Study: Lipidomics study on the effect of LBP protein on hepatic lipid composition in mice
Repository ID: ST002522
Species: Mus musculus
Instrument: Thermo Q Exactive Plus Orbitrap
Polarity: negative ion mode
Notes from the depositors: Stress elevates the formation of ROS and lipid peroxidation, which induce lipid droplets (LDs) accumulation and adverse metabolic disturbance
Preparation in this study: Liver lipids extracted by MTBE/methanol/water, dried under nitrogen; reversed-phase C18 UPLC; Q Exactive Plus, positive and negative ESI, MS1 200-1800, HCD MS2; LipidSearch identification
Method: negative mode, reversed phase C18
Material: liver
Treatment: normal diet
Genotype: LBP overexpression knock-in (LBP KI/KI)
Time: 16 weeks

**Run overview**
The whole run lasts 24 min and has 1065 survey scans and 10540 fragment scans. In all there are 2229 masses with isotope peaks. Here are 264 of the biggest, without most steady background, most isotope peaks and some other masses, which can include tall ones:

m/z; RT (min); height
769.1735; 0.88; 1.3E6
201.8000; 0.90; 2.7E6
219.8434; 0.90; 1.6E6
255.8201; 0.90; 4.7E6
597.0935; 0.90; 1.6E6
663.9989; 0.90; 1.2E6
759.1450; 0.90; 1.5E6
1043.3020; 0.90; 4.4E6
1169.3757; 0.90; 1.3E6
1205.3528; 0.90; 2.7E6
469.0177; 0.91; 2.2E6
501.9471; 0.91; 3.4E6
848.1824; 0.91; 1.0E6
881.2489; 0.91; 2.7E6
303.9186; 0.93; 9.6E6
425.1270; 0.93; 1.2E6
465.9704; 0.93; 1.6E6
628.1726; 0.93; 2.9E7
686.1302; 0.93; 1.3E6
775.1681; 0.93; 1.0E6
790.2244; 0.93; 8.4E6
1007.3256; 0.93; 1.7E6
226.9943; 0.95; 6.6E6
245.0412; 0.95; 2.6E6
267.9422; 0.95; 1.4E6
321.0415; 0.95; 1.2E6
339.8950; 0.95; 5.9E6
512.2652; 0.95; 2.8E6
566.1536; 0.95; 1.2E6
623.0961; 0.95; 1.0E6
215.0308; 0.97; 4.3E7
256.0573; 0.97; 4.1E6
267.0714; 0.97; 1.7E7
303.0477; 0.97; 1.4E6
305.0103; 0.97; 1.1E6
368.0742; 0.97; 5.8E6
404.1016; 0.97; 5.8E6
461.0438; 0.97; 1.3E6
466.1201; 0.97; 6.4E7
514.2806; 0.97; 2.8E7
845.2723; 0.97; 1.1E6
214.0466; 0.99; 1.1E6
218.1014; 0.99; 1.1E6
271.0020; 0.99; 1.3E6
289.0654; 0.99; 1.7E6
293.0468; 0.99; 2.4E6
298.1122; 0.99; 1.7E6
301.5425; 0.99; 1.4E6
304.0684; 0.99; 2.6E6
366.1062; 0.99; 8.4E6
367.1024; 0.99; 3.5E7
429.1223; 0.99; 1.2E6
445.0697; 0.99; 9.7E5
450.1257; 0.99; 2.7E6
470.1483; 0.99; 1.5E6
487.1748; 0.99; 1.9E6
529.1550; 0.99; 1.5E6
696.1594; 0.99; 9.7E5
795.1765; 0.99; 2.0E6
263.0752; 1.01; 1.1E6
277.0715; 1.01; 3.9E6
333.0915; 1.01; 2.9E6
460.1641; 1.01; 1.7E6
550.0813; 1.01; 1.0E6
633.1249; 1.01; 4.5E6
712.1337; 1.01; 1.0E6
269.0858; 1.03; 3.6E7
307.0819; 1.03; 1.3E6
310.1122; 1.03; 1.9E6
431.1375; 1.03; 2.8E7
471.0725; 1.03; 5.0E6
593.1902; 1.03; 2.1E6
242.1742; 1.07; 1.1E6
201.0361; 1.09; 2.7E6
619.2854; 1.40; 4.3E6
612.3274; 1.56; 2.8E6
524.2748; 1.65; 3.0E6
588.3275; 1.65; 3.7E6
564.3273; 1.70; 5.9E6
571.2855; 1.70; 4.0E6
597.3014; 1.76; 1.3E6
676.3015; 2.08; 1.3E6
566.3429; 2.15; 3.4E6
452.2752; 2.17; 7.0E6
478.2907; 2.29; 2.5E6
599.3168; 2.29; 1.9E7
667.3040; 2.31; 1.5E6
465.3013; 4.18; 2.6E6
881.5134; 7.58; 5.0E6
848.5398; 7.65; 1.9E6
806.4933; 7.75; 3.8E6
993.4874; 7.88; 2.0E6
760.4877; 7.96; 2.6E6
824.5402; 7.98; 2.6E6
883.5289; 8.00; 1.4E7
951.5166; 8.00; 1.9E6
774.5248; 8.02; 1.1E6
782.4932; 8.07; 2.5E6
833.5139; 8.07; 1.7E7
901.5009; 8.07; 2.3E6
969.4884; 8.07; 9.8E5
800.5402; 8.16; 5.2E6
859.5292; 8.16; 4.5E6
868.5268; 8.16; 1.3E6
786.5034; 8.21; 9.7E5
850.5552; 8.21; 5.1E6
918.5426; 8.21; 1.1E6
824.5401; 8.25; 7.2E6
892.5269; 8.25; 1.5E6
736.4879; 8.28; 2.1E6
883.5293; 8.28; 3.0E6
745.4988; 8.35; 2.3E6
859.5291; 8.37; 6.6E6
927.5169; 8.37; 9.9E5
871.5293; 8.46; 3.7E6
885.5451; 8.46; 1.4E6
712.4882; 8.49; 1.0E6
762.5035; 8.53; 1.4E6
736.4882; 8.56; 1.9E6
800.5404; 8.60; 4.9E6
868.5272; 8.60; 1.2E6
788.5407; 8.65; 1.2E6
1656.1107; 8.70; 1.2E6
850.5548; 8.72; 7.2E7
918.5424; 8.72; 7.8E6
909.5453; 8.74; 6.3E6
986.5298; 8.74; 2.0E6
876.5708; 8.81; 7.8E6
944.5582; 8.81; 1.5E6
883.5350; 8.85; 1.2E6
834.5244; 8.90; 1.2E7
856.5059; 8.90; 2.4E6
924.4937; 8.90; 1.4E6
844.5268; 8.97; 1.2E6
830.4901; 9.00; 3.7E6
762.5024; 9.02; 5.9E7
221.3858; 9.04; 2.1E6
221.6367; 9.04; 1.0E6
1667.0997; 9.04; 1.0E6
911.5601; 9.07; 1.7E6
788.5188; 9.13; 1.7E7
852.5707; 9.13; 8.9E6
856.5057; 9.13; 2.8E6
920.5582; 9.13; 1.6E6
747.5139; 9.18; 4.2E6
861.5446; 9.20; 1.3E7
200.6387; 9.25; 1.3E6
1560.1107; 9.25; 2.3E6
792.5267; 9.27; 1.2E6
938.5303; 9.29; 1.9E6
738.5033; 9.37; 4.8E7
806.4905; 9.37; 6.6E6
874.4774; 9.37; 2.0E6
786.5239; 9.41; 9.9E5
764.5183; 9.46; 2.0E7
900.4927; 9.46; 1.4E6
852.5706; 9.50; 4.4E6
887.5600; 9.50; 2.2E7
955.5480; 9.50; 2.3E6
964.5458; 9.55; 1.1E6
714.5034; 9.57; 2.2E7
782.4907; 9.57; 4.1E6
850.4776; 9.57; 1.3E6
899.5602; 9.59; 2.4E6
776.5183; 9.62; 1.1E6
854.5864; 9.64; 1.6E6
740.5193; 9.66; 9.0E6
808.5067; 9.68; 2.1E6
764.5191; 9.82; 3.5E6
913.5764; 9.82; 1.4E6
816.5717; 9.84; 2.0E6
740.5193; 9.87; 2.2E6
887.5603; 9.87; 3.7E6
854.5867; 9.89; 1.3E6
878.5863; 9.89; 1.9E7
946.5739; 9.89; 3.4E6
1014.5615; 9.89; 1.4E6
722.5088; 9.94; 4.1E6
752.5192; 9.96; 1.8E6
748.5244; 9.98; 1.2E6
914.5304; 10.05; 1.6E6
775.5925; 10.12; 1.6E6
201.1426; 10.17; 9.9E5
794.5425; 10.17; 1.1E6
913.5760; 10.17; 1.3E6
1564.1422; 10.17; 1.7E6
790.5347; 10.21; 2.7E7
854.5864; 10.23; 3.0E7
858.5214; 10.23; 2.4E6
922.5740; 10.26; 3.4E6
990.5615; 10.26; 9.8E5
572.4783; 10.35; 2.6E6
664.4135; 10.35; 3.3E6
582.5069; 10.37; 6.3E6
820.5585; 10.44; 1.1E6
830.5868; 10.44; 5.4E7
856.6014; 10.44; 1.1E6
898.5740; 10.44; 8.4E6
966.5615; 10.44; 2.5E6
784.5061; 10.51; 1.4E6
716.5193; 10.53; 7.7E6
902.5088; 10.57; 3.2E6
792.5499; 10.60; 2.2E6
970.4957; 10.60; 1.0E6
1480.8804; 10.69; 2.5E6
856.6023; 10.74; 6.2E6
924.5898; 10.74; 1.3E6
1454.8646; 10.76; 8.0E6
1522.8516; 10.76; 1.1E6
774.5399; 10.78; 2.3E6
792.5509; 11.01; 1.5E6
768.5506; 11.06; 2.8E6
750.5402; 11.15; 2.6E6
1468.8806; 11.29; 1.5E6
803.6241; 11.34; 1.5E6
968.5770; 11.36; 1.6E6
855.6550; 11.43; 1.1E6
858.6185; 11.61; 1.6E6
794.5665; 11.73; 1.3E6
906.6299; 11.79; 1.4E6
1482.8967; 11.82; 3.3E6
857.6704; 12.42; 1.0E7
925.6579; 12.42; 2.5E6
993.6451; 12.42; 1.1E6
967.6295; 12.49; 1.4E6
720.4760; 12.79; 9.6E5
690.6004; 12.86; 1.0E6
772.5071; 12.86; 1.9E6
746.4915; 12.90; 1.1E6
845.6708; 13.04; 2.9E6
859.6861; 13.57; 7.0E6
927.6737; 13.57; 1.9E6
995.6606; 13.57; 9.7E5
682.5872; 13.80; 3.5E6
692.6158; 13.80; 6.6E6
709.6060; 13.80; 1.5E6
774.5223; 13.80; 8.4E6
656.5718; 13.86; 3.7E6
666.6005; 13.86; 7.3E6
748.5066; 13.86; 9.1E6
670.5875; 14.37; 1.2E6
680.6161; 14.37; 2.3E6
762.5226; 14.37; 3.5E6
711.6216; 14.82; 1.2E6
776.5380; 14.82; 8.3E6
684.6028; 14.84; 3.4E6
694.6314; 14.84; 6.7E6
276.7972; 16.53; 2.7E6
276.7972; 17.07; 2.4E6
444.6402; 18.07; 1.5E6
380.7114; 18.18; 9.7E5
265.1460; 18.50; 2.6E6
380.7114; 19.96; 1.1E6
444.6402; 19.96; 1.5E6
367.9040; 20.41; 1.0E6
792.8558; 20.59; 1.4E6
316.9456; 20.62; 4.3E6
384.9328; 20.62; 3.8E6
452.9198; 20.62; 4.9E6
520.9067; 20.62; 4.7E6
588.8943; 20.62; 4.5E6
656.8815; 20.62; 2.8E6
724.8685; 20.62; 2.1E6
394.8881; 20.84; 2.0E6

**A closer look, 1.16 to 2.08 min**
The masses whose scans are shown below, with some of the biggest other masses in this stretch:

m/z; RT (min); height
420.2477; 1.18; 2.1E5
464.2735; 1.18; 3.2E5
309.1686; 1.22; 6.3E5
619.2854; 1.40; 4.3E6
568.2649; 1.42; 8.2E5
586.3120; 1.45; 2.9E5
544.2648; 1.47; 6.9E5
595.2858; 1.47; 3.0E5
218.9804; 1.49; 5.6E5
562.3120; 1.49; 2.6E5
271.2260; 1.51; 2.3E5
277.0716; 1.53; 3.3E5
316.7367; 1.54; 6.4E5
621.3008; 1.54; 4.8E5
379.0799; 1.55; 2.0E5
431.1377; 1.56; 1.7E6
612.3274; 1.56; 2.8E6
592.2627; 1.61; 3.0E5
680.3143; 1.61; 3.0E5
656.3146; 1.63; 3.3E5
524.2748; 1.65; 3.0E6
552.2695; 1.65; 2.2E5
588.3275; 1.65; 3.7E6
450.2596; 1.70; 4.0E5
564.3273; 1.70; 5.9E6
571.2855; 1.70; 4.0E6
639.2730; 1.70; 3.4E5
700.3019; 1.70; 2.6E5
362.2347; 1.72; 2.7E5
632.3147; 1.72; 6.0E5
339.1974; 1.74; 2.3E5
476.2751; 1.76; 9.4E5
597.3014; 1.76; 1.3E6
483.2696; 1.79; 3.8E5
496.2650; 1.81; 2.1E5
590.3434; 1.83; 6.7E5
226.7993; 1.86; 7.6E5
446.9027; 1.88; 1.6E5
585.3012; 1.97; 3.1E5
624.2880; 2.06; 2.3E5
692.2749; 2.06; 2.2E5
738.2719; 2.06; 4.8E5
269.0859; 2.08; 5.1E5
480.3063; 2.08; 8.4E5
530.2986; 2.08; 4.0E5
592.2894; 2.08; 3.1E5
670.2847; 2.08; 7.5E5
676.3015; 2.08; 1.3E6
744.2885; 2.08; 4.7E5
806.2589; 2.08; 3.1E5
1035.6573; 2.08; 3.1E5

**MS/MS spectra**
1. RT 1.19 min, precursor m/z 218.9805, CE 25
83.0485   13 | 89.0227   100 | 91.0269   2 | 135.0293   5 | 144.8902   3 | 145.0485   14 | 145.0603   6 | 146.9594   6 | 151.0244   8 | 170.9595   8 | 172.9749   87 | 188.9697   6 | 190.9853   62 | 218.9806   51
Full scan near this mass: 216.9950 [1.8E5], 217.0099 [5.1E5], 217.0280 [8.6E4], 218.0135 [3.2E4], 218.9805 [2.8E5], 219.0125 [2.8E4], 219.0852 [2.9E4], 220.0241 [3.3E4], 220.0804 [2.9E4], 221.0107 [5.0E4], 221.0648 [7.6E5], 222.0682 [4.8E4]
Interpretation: Reads as inorganic or metal-containing ion. (p = 0.80)

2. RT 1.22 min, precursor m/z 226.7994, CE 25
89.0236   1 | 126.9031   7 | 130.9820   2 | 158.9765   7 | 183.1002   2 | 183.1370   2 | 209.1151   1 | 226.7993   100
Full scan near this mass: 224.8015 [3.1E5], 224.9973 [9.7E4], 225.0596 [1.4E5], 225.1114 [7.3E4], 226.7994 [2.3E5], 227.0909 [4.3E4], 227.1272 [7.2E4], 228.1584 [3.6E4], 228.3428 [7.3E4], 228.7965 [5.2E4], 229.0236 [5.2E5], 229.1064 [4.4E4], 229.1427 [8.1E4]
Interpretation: Reads as inorganic or metal-containing ion. (p = 0.80)

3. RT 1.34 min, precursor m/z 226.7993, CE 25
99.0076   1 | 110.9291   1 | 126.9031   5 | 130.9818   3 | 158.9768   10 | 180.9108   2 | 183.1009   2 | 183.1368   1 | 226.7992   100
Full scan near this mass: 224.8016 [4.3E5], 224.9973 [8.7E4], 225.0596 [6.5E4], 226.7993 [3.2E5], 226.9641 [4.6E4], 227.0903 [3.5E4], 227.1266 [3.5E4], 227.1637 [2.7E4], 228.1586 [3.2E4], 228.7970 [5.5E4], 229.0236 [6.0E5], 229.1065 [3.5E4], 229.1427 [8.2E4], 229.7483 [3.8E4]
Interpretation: Reads as inorganic or metal-containing ion. (p = 0.80)

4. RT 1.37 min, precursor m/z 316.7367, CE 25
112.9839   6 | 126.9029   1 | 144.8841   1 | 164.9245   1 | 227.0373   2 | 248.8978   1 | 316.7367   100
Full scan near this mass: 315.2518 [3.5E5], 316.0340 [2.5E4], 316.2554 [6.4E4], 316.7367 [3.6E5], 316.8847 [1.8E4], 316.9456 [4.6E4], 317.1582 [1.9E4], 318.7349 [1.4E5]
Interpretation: Reads as inorganic or metal-containing ion. (p = 0.80)

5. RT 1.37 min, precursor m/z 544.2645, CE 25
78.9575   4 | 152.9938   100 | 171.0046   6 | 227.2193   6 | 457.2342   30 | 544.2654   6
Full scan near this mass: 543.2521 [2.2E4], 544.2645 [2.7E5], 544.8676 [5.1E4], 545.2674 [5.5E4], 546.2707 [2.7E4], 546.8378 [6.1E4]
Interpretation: Tentatively the lipid LPS 20:4 (C26H44NO9P, [M-H]-). (p = 0.55).
Assigned peaks:
- 78.9575 O3P-
- 152.9938 C3H6O5P-
- 171.0046 C3H8O6P-
- 544.2654 C26H43NO9P- precursor

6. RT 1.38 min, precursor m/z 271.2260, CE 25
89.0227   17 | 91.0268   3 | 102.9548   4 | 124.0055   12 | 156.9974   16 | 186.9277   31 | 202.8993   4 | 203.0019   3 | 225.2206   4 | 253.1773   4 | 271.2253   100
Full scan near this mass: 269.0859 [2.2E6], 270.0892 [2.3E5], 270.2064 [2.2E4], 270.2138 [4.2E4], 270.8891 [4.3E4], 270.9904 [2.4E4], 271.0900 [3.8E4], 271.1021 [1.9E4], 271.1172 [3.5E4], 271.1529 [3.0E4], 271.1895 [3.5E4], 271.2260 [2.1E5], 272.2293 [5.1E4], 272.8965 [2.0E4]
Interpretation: Ion formula probably C16H31O3-. This scan alone may not settle the call. The spectrum may be mixed.

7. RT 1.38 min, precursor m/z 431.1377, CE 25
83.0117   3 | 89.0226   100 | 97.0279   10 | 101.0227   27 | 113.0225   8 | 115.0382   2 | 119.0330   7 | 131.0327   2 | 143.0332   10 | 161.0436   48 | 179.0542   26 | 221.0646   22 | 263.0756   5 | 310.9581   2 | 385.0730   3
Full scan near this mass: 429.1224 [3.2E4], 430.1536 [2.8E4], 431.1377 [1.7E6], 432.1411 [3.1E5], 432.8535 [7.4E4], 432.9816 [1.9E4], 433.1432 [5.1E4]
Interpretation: Ion formula probably C15H27O14-. (p = 0.64).
Assigned peaks:
- 97.0279 C5H5O2-
- 101.0227 C4H5O3-
- 143.0332 C6H7O4-
- 161.0436 C6H9O5-
- 179.0542 C6H11O6-
- 221.0646 C8H13O7-
- 263.0756 C10H15O8- loss of C5H12O6

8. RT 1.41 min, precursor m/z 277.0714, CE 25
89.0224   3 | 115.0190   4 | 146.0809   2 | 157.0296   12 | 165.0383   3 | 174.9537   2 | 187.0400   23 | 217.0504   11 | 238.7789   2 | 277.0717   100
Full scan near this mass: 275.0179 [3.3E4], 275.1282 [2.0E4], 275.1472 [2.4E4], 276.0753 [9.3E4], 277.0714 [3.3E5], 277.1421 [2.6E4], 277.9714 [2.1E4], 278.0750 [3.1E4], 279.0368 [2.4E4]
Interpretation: Losses from the precursor: C2H4O2 to 217.0504, C6H10O5 to 115.0190. Formula: undetermined. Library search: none.

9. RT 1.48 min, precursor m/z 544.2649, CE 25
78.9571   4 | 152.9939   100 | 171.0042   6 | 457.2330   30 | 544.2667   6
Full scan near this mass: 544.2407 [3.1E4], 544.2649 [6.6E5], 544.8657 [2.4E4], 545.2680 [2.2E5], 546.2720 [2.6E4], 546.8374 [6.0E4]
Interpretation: Composition C26H43NO9P-; not identified further. (p = 0.99).
Assigned peaks:
- 152.9939 C3H6O5P-
- 171.0042 C3H8O6P-
- 457.2330 C23H38O7P- loss of C3H5NO2
- 544.2667 C26H43NO9P- precursor

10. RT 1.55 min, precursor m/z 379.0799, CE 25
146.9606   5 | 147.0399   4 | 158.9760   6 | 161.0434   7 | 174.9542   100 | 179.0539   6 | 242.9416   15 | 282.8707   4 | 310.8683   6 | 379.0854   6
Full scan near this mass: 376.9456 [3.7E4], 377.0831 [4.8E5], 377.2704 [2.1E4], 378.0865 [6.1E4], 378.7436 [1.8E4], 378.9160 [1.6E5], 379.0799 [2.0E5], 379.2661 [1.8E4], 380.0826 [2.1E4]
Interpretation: Reads as inorganic or metal-containing ion. (p = 0.80) The spectrum may be mixed.

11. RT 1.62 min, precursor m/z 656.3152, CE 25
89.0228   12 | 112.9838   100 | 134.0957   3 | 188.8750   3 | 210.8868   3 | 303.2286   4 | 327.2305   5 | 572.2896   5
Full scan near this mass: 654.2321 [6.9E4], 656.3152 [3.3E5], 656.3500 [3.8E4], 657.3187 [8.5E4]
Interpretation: Composition C30H52NNaO11P-; not identified further. Another ion of the same compound would help confirm this. (p = 0.95).
Assigned peaks:
- 89.0228 C3H5O3-
- 112.9838 C2H2NaO4-
- 303.2286 C18H32NaO2-
- 327.2305 C22H31O2-

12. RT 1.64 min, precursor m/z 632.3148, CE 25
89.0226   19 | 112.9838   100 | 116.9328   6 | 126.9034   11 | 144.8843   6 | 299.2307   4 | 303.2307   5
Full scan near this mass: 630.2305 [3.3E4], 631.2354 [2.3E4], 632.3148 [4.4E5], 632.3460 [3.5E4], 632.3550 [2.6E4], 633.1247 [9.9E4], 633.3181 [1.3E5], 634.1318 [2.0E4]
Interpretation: Composition C28H52NNaO11P-; not identified further. Another ion of the same compound would help confirm this. (p = 0.97).
Assigned peaks:
- 112.9838 C2H2NaO4-
- 303.2307 C20H31O2-

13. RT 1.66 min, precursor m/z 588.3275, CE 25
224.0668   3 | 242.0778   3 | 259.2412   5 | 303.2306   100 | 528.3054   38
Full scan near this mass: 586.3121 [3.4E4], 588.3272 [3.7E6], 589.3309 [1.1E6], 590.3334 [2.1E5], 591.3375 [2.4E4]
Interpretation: Lipid: LPC 20:4 (C28H50NO7P, [M+HCOO]-). The chain is known only by its carbons and double bonds.
Assigned peaks:
- 259.2412 C19H31-
- 303.2306 C20H31O2-
- 528.3054 C27H47NO7P- loss of C2H4O2

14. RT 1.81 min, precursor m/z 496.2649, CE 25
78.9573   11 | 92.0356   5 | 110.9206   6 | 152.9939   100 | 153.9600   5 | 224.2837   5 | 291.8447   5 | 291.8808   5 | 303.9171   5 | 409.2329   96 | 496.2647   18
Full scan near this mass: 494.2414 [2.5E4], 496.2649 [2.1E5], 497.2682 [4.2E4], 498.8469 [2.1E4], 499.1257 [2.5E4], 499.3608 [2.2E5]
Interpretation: Composition C22H43NO9P-; not identified further. (p = 1.00).
Assigned peaks:
- 152.9939 C3H6O5P-
- 409.2329 C19H38O7P- loss of C3H5NO2
- 496.2647 C22H43NO9P- precursor

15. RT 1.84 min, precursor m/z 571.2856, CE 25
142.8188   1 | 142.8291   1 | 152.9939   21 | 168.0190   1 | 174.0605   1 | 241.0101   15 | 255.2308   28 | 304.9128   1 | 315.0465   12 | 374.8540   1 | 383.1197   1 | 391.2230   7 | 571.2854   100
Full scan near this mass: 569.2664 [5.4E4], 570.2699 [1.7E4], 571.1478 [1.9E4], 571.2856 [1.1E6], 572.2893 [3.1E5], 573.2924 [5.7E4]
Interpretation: [M-H]- of LPI 16:0, C25H49O12P (rule-based lipid annotation). The spectrum gives chain length, not branching or attachment site.
Assigned peaks:
- 152.9939 C3H6O5P-
- 241.0101 C6H10O8P-
- 255.2308 C16H31O2-
- 315.0465 C9H16O10P-
- 391.2230 C19H36O6P- loss of C6H12O6
- 571.2854 C25H48O12P- precursor

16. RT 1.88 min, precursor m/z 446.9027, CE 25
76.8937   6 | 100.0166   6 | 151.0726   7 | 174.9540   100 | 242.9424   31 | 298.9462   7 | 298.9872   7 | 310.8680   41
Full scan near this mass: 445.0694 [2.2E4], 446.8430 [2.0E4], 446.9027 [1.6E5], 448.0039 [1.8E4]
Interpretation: Reads as inorganic or metal-containing ion. (p = 0.80)

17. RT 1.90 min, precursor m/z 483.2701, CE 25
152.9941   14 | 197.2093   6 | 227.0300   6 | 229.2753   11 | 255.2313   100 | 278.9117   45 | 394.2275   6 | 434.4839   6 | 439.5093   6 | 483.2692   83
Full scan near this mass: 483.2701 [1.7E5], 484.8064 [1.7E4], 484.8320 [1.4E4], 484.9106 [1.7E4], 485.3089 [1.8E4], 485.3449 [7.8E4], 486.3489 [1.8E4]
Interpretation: lysophosphatidylglycerol; LPG 16:0; C22H45O9P; [M-H]-. Branching and the place of the chain on the backbone are not determined.
Assigned peaks:
- 152.9941 C3H6O5P-
- 227.0300 C6H12O7P-
- 255.2313 C16H31O2-
- 483.2692 C22H44O9P- precursor

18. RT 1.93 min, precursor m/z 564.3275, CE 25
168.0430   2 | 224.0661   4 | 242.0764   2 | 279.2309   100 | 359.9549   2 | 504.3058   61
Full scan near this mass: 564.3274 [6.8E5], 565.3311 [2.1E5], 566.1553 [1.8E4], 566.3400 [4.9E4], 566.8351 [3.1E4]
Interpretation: [M+HCOO]- of LPC 18:2, C26H50NO7P (rule-based lipid annotation).
Assigned peaks:
- 279.2309 C18H31O2-
- 504.3058 C25H47NO7P- loss of C2H4O2

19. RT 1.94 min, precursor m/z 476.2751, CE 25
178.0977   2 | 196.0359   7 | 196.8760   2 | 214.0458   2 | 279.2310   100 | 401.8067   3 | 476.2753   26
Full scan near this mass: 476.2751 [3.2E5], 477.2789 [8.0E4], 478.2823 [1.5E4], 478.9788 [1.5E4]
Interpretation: Lipid: LPE 18:2 (C23H44NO7P, [M-H]-). The chain is known only by its carbons and double bonds.
Assigned peaks:
- 196.0359 C5H11NO5P-
- 279.2310 C18H31O2- loss of C5H12NO5P
- 476.2753 C23H43NO7P- precursor

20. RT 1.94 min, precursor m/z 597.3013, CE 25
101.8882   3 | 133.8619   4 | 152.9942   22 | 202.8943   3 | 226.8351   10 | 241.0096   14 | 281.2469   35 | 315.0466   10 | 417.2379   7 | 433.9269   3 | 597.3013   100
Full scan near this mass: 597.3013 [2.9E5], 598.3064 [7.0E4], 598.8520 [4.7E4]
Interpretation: Lipid: LPI 18:1 (C27H51O12P, [M-H]-). The chain is known only by its carbons and double bonds.
Assigned peaks:
- 152.9942 C3H6O5P-
- 241.0096 C6H10O8P-
- 281.2469 C18H33O2-
- 315.0466 C9H16O10P-
- 417.2379 C21H38O6P- loss of C6H12O6
- 597.3013 C27H50O12P- precursor

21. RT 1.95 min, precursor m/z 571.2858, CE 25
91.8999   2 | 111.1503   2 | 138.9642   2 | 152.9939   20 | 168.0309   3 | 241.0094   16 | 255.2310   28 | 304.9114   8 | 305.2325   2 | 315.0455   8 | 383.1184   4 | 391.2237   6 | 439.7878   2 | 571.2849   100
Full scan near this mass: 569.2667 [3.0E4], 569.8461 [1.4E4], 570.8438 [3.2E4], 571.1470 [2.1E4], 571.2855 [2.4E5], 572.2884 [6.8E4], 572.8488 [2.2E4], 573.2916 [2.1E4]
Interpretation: Lipid: LPI 16:0 (C25H49O12P, [M-H]-). Branching and the place of the chain on the backbone are not determined.
Assigned peaks:
- 152.9939 C3H6O5P-
- 241.0094 C6H10O8P-
- 255.2310 C16H31O2-
- 315.0455 C9H16O10P-
- 571.2849 C25H48O12P- precursor

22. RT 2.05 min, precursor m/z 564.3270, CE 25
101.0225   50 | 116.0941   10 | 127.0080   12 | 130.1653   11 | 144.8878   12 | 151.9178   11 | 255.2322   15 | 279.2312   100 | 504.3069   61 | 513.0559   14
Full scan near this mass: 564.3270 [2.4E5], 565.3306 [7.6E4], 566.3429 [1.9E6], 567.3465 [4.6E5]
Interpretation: lysophosphatidylcholine; LPC 18:2; C26H50NO7P; [M+HCOO]-. The chain is known only by its carbons and double bonds.
Assigned peaks:
- 279.2312 C18H31O2-
- 504.3069 C25H47NO7P- loss of C2H4O2

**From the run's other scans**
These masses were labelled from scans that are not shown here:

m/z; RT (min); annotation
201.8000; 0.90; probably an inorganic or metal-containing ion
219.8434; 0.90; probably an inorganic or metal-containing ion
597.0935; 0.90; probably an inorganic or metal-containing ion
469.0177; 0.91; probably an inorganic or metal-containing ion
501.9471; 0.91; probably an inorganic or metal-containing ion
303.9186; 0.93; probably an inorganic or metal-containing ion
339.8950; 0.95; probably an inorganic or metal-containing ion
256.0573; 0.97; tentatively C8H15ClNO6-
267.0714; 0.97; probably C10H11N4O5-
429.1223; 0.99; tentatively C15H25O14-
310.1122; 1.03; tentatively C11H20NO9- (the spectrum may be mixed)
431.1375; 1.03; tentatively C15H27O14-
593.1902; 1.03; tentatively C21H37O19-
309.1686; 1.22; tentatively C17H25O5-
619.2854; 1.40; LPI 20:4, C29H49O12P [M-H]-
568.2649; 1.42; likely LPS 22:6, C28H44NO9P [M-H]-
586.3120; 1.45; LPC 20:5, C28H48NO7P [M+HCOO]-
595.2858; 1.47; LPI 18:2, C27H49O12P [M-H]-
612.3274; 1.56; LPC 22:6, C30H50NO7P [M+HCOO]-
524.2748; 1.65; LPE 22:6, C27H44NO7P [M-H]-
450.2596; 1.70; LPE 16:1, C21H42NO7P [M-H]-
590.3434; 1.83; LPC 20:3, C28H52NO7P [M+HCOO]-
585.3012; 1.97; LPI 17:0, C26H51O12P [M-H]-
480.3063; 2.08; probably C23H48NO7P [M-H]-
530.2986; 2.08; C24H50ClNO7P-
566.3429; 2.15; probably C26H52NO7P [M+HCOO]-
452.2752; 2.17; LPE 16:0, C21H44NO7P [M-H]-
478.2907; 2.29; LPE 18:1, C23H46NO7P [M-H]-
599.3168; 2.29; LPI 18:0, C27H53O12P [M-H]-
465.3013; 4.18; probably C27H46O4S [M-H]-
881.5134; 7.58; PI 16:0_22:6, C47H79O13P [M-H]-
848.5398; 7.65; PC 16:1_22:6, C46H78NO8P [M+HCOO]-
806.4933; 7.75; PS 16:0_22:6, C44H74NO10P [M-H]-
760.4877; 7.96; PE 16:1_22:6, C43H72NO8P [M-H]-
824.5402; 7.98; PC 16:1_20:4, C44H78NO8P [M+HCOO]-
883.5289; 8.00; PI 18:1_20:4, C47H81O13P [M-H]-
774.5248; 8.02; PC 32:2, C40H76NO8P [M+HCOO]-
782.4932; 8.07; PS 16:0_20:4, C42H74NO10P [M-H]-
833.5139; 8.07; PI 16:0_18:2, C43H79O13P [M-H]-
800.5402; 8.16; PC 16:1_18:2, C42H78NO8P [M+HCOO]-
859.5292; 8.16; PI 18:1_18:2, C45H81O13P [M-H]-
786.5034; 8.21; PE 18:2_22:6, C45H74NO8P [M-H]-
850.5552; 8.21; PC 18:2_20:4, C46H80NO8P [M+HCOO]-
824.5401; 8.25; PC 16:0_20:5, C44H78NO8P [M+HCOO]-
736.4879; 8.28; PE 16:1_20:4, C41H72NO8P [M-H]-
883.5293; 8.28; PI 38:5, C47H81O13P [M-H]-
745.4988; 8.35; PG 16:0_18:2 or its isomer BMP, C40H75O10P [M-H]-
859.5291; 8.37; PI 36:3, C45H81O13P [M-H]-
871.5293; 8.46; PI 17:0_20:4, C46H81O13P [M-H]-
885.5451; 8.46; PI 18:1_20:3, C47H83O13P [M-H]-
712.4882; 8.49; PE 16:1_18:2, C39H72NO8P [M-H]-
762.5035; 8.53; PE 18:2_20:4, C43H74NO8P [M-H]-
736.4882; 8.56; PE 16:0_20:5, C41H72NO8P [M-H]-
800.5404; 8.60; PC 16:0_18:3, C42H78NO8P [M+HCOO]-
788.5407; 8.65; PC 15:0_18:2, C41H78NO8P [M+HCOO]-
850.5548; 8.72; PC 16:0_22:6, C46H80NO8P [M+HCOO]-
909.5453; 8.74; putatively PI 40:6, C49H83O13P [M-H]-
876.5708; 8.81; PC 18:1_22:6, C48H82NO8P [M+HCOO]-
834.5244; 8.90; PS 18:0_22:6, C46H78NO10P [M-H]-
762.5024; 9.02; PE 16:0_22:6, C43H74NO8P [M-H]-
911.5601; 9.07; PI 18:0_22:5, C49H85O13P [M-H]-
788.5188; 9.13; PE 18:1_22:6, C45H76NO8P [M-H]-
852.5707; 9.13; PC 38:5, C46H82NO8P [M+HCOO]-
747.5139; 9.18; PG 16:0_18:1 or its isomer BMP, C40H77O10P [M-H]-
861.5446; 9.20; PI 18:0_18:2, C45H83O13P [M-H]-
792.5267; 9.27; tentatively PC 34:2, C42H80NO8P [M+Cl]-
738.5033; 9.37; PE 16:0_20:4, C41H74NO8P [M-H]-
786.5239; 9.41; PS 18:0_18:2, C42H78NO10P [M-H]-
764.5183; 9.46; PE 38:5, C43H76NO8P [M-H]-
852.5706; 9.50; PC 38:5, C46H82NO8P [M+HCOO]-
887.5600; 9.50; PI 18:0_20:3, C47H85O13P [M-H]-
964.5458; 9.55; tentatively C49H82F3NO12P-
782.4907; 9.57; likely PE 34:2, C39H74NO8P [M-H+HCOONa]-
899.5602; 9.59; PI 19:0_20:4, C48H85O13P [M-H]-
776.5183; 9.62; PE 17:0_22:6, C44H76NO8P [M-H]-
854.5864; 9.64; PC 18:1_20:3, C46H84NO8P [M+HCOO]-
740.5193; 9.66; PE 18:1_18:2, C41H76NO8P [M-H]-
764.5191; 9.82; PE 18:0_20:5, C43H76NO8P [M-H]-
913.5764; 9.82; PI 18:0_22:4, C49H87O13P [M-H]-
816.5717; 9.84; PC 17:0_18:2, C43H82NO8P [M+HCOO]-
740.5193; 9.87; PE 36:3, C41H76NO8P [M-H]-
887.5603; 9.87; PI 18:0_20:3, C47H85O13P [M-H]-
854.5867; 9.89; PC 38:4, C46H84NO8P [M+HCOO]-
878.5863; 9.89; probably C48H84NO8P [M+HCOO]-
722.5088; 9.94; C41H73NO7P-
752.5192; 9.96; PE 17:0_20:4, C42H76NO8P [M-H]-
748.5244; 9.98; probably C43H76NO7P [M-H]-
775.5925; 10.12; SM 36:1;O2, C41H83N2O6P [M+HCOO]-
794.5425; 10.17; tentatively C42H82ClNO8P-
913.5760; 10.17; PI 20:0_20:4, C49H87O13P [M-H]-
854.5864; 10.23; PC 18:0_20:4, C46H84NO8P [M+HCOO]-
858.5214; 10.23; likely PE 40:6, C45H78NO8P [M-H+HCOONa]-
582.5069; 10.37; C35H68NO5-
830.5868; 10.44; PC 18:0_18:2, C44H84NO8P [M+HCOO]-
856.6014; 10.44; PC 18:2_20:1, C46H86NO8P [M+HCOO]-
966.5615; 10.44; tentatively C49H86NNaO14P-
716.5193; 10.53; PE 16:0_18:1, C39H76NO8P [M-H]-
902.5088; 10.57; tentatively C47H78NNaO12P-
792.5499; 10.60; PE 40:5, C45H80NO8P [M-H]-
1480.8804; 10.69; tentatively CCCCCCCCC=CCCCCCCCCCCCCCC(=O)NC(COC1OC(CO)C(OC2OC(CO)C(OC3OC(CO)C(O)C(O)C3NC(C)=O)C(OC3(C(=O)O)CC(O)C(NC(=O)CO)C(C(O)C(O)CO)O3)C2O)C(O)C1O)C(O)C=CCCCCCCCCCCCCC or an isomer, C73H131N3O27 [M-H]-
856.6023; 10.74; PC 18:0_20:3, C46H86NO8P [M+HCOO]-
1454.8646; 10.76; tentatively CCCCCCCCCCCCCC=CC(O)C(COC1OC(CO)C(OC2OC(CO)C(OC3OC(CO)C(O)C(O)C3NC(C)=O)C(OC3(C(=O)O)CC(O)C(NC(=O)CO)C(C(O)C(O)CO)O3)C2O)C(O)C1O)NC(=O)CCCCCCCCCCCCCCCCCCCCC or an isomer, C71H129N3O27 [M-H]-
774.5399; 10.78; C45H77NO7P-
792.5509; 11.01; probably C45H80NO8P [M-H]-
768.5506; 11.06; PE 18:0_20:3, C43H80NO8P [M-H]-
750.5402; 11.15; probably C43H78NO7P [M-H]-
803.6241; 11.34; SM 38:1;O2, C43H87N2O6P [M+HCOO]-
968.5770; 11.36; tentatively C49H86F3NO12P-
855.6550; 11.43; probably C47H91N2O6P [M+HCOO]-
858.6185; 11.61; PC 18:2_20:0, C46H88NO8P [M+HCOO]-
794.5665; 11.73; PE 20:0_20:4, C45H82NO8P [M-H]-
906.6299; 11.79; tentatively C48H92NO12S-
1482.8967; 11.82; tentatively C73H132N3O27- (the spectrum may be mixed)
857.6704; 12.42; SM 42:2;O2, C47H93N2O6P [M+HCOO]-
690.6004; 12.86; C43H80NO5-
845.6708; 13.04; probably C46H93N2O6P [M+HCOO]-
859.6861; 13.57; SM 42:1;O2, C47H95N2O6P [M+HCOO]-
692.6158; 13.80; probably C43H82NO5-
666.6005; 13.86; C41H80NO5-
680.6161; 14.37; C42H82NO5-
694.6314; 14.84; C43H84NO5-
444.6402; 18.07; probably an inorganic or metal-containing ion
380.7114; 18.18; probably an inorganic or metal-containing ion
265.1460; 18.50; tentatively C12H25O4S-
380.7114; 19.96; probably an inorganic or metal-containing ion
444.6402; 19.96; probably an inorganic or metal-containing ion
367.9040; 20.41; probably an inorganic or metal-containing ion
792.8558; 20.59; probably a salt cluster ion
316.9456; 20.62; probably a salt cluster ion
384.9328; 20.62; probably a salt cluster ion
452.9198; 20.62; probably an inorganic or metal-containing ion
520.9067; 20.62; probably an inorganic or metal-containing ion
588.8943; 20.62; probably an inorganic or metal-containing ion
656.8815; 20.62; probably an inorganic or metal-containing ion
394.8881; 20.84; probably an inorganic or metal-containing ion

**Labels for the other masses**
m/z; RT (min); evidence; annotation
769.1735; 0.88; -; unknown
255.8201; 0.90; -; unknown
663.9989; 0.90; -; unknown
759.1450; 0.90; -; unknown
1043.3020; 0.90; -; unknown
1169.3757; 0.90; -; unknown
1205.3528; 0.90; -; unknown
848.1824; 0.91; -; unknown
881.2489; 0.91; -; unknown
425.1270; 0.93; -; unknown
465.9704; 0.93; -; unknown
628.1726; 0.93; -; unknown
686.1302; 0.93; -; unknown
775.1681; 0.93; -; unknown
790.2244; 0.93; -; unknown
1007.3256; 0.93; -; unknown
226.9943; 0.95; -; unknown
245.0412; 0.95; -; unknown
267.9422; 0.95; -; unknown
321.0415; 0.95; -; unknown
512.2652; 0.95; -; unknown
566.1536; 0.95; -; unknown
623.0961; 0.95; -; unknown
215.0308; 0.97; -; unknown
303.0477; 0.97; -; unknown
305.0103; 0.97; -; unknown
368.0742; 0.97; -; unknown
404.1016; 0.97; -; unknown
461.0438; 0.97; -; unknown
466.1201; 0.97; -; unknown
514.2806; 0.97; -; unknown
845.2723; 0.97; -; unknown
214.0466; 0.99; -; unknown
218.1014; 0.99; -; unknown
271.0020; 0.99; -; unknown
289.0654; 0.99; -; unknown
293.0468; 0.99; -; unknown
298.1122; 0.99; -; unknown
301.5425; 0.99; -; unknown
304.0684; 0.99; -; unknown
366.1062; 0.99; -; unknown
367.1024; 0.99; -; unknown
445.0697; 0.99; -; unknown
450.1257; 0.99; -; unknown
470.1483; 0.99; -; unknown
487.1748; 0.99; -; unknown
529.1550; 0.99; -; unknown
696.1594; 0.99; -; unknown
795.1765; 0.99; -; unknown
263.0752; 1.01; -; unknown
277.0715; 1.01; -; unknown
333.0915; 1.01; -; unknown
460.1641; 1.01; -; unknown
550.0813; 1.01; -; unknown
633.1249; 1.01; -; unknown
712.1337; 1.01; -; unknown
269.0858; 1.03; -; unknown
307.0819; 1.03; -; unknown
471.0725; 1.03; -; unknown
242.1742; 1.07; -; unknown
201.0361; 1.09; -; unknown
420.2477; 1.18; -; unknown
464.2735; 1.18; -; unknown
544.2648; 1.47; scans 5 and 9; tentatively LPS 20:4, C26H44NO9P [M-H]-
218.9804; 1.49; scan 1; probably an inorganic or metal-containing ion
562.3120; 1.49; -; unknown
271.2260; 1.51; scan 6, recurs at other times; tentatively C16H31O3- (the spectrum may be mixed) (perhaps background, or a peak's tail)
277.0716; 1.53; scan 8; unknown
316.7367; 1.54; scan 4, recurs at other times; probably an inorganic or metal-containing ion (perhaps background, or a peak's tail)
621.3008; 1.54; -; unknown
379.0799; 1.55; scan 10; probably an inorganic or metal-containing ion
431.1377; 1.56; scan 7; tentatively C15H27O14-
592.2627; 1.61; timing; probably [M-H+HCOONa]- of the molecule that gives 524.2748 (LPE 22:6)
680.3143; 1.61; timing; probably [M+HCOO+HCOONa]- of the molecule that gives 612.3274 (LPC 22:6)
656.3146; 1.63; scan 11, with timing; probably [M+HCOO+HCOONa]- of the molecule that gives 588.3275 (LPC 20:4)
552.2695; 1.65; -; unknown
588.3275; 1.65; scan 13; LPC 20:4, C28H50NO7P [M+HCOO]-
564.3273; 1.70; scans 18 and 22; LPC 18:2, C26H50NO7P [M+HCOO]-
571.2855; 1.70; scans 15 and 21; LPI 16:0, C25H49O12P [M-H]-
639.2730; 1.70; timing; probably [M-H+HCOONa]- of the molecule that gives 571.2855 (LPI 16:0)
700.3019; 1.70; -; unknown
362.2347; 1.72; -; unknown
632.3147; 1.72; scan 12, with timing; probably [M+HCOO+HCOONa]- of the molecule that gives 564.3273 (LPC 18:2)
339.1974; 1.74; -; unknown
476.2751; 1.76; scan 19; LPE 18:2, C23H44NO7P [M-H]-
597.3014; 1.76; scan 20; LPI 18:1, C27H51O12P [M-H]-
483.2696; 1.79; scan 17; LPG 16:0, C22H45O9P [M-H]-
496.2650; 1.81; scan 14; C22H43NO9P-
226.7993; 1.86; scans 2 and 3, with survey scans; probably an isotope peak of 224.8016
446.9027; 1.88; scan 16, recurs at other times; probably an inorganic or metal-containing ion (perhaps background, or a peak's tail)
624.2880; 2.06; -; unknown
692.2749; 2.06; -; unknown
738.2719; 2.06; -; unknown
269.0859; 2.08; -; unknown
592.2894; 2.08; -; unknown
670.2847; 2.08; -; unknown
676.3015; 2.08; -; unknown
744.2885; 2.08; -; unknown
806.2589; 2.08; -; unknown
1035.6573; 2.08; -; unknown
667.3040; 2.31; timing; probably [M-H+HCOONa]- of the molecule that gives 599.3168 (LPI 18:0)
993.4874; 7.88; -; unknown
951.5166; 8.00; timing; probably [M-H+HCOONa]- of the molecule that gives 883.5289 (PI 18:1_20:4)
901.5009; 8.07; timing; probably [M-H+HCOONa]- of the molecule that gives 833.5139 (PI 16:0_18:2)
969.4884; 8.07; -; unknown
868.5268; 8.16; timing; probably [M+HCOO+HCOONa]- of the molecule that gives 800.5402 (PC 16:1_18:2)
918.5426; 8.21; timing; probably [M+HCOO+HCOONa]- of the molecule that gives 850.5552 (PC 18:2_20:4)
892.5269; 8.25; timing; probably [M+HCOO+HCOONa]- of the molecule that gives 824.5401 (PC 16:0_20:5)
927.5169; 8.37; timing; probably [M-H+HCOONa]- of the molecule that gives 859.5291 (PI 36:3)
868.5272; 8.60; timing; probably [M+HCOO+HCOONa]- of the molecule that gives 800.5404 (PC 16:0_18:3)
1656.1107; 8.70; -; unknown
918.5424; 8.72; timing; probably [M+HCOO+HCOONa]- of the molecule that gives 850.5548 (PC 16:0_22:6)
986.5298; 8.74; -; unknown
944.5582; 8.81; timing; probably [M+HCOO+HCOONa]- of the molecule that gives 876.5708 (PC 18:1_22:6)
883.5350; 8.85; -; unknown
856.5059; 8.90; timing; probably [M+Na-2H]- of the molecule that gives 834.5244 (PS 18:0_22:6)
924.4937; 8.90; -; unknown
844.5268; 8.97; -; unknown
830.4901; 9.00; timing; probably [M-H+HCOONa]- of the molecule that gives 762.5024 (PE 16:0_22:6)
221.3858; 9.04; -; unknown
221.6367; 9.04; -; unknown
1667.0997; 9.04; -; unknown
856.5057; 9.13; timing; probably [M-H+HCOONa]- of the molecule that gives 788.5188 (PE 18:1_22:6)
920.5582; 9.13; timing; probably [M+HCOO+HCOONa]- of the molecule that gives 852.5707 (PC 38:5)
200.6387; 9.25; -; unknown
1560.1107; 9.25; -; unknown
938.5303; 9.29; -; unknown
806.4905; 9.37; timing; probably [M-H+HCOONa]- of the molecule that gives 738.5033 (PE 16:0_20:4)
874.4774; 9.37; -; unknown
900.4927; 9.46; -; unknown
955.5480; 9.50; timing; probably [M-H+HCOONa]- of the molecule that gives 887.5600 (PI 18:0_20:3)
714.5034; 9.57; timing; probably [M-H]- of the molecule that gives 782.4907 (likely PE 34:2)
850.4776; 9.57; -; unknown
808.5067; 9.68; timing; probably [M-H+HCOONa]- of the molecule that gives 740.5193 (PE 18:1_18:2)
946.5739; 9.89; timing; probably [M+HCOO+HCOONa]- of the molecule that gives 878.5863 (C48H84NO8P)
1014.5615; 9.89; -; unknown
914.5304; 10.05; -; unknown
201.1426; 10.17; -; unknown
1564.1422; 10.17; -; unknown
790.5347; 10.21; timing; probably [M-H]- of the molecule that gives 858.5214 (likely PE 40:6)
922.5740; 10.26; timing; probably [M+HCOO+HCOONa]- of the molecule that gives 854.5864 (PC 18:0_20:4)
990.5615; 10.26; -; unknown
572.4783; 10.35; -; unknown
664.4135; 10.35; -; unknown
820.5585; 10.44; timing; probably [M+Cl]- of the molecule that gives 830.5868 (PC 18:0_18:2)
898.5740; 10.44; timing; probably [M+HCOO+HCOONa]- of the molecule that gives 830.5868 (PC 18:0_18:2)
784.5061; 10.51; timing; probably [M-H+HCOONa]- of the molecule that gives 716.5193 (PE 16:0_18:1)
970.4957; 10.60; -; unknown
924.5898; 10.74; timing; probably [M+HCOO+HCOONa]- of the molecule that gives 856.6023 (PC 18:0_20:3)
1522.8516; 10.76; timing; probably [M-H+HCOONa]- of the molecule that gives 1454.8646 (C71H129N3O27)
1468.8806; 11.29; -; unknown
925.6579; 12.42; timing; probably [M+HCOO+HCOONa]- of the molecule that gives 857.6704 (SM 42:2;O2)
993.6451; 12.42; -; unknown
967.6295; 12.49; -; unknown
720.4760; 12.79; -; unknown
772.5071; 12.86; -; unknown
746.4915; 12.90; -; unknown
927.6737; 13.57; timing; probably [M+HCOO+HCOONa]- of the molecule that gives 859.6861 (SM 42:1;O2)
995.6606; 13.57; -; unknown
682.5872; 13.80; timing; probably [M+Cl]- of the molecule that gives 692.6158 (C42H81NO3)
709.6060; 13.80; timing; probably [M+NO3]- of the molecule that gives 692.6158 (C42H81NO3)
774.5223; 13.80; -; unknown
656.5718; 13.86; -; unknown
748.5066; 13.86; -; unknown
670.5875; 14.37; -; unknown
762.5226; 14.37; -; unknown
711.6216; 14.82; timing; probably [M+NO3]- of the molecule that gives 694.6314 (C42H83NO3)
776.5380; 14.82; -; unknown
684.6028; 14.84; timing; probably [M+Cl]- of the molecule that gives 694.6314 (C42H83NO3)
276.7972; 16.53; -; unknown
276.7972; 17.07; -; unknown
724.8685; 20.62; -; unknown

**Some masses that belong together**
- At 1.56 min, 2 masses probably come from one molecule, LPC 22:6 (C30H50NO7P): 612.3274 [M+HCOO]- and 680.3143 [M+HCOO+HCOONa]-.
- At 1.65 min, 2 masses probably come from one molecule, LPC 20:4 (C28H50NO7P): 588.3275 [M+HCOO]- and 656.3146 [M+HCOO+HCOONa]-.
- At 1.65 min, 2 masses probably come from one molecule, LPE 22:6 (C27H44NO7P): 524.2748 [M-H]- and 592.2627 [M-H+HCOONa]-.
- At 1.70 min, 2 masses probably come from one molecule, LPC 18:2 (C26H50NO7P): 564.3273 [M+HCOO]- and 632.3147 [M+HCOO+HCOONa]-.
- At 1.70 min, 2 masses probably come from one molecule, LPI 16:0 (C25H49O12P): 571.2855 [M-H]- and 639.2730 [M-H+HCOONa]-.
- At 2.29 min, 2 masses probably come from one molecule, LPI 18:0 (C27H53O12P): 599.3168 [M-H]- and 667.3040 [M-H+HCOONa]-.
- At 8.00 min, 2 masses probably come from one molecule, PI 18:1_20:4 (C47H81O13P): 883.5289 [M-H]- and 951.5166 [M-H+HCOONa]-.
- At 8.07 min, 2 masses probably come from one molecule, PI 16:0_18:2 (C43H79O13P): 833.5139 [M-H]- and 901.5009 [M-H+HCOONa]-.
- At 8.16 min, 2 masses probably come from one molecule, PC 16:1_18:2 (C42H78NO8P): 800.5402 [M+HCOO]- and 868.5268 [M+HCOO+HCOONa]-.
- At 8.21 min, 2 masses probably come from one molecule, PC 18:2_20:4 (C46H80NO8P): 850.5552 [M+HCOO]- and 918.5426 [M+HCOO+HCOONa]-.
- At 8.25 min, 2 masses probably come from one molecule, PC 16:0_20:5 (C44H78NO8P): 824.5401 [M+HCOO]- and 892.5269 [M+HCOO+HCOONa]-.
- At 8.37 min, 2 masses probably come from one molecule, PI 36:3 (C45H81O13P): 859.5291 [M-H]- and 927.5169 [M-H+HCOONa]-.
- At 8.60 min, 2 masses probably come from one molecule, PC 16:0_18:3 (C42H78NO8P): 800.5404 [M+HCOO]- and 868.5272 [M+HCOO+HCOONa]-.
- At 8.72 min, 2 masses probably come from one molecule, PC 16:0_22:6 (C46H80NO8P): 850.5548 [M+HCOO]- and 918.5424 [M+HCOO+HCOONa]-.
- At 8.81 min, 2 masses probably come from one molecule, PC 18:1_22:6 (C48H82NO8P): 876.5708 [M+HCOO]- and 944.5582 [M+HCOO+HCOONa]-.
- At 8.90 min, 2 masses probably come from one molecule, PS 18:0_22:6 (C46H78NO10P): 834.5244 [M-H]- and 856.5059 [M+Na-2H]-.
- At 9.02 min, 2 masses probably come from one molecule, PE 16:0_22:6 (C43H74NO8P): 762.5024 [M-H]- and 830.4901 [M-H+HCOONa]-.
- At 9.13 min, 2 masses probably come from one molecule, PE 18:1_22:6 (C45H76NO8P): 788.5188 [M-H]- and 856.5057 [M-H+HCOONa]-.
- At 9.13 min, 2 masses probably come from one molecule, PC 38:5 (C46H82NO8P): 852.5707 [M+HCOO]- and 920.5582 [M+HCOO+HCOONa]-.
- At 9.37 min, 2 masses probably come from one molecule, PE 16:0_20:4 (C41H74NO8P): 738.5033 [M-H]- and 806.4905 [M-H+HCOONa]-.
- At 9.50 min, 2 masses probably come from one molecule, PI 18:0_20:3 (C47H85O13P): 887.5600 [M-H]- and 955.5480 [M-H+HCOONa]-.
- At 9.57 min, 2 masses probably come from one molecule, likely PE 34:2 (C39H74NO8P): 782.4907 [M-H+HCOONa]- and 714.5034 [M-H]-.
- At 9.66 min, 2 masses probably come from one molecule, PE 18:1_18:2 (C41H76NO8P): 740.5193 [M-H]- and 808.5067 [M-H+HCOONa]-.
- At 9.89 min, 2 masses probably come from one molecule, C48H84NO8P: 878.5863 [M+HCOO]- and 946.5739 [M+HCOO+HCOONa]-.
- At 10.23 min, 2 masses probably come from one molecule, PC 18:0_20:4 (C46H84NO8P): 854.5864 [M+HCOO]- and 922.5740 [M+HCOO+HCOONa]-.
- At 10.23 min, 2 masses probably come from one molecule, likely PE 40:6 (C45H78NO8P): 858.5214 [M-H+HCOONa]- and 790.5347 [M-H]-.
- At 10.44 min, 3 masses probably come from one molecule, PC 18:0_18:2 (C44H84NO8P): 830.5868 [M+HCOO]-, 820.5585 [M+Cl]- and 898.5740 [M+HCOO+HCOONa]-.
- At 10.53 min, 2 masses probably come from one molecule, PE 16:0_18:1 (C39H76NO8P): 716.5193 [M-H]- and 784.5061 [M-H+HCOONa]-.
- At 10.74 min, 2 masses probably come from one molecule, PC 18:0_20:3 (C46H86NO8P): 856.6023 [M+HCOO]- and 924.5898 [M+HCOO+HCOONa]-.
- At 10.76 min, 2 masses probably come from one molecule, tentatively CCCCCCCCCCCCCC=CC(O)C(COC1OC(CO)C(OC2OC(CO)C(OC3OC(CO)C(O)C(O)C3NC(C)=O)C(OC3(C(=O)O)CC(O)C(NC(=O)CO)C(C(O)C(O)CO)O3)C2O)C(O)C1O)NC(=O)CCCCCCCCCCCCCCCCCCCCC or an isomer (C71H129N3O27): 1454.8646 [M-H]- and 1522.8516 [M-H+HCOONa]-.
- At 12.42 min, 2 masses probably come from one molecule, SM 42:2;O2 (C47H93N2O6P): 857.6704 [M+HCOO]- and 925.6579 [M+HCOO+HCOONa]-.
- At 13.57 min, 2 masses probably come from one molecule, SM 42:1;O2 (C47H95N2O6P): 859.6861 [M+HCOO]- and 927.6737 [M+HCOO+HCOONa]-.
- At 13.80 min, 3 masses probably come from one molecule, C42H81NO3: 692.6158 [M+HCOO]-, 682.5872 [M+Cl]- and 709.6060 [M+NO3]-.
- At 14.84 min, 3 masses probably come from one molecule, C42H83NO3: 694.6314 [M+HCOO]-, 684.6028 [M+Cl]- and 711.6216 [M+NO3]-.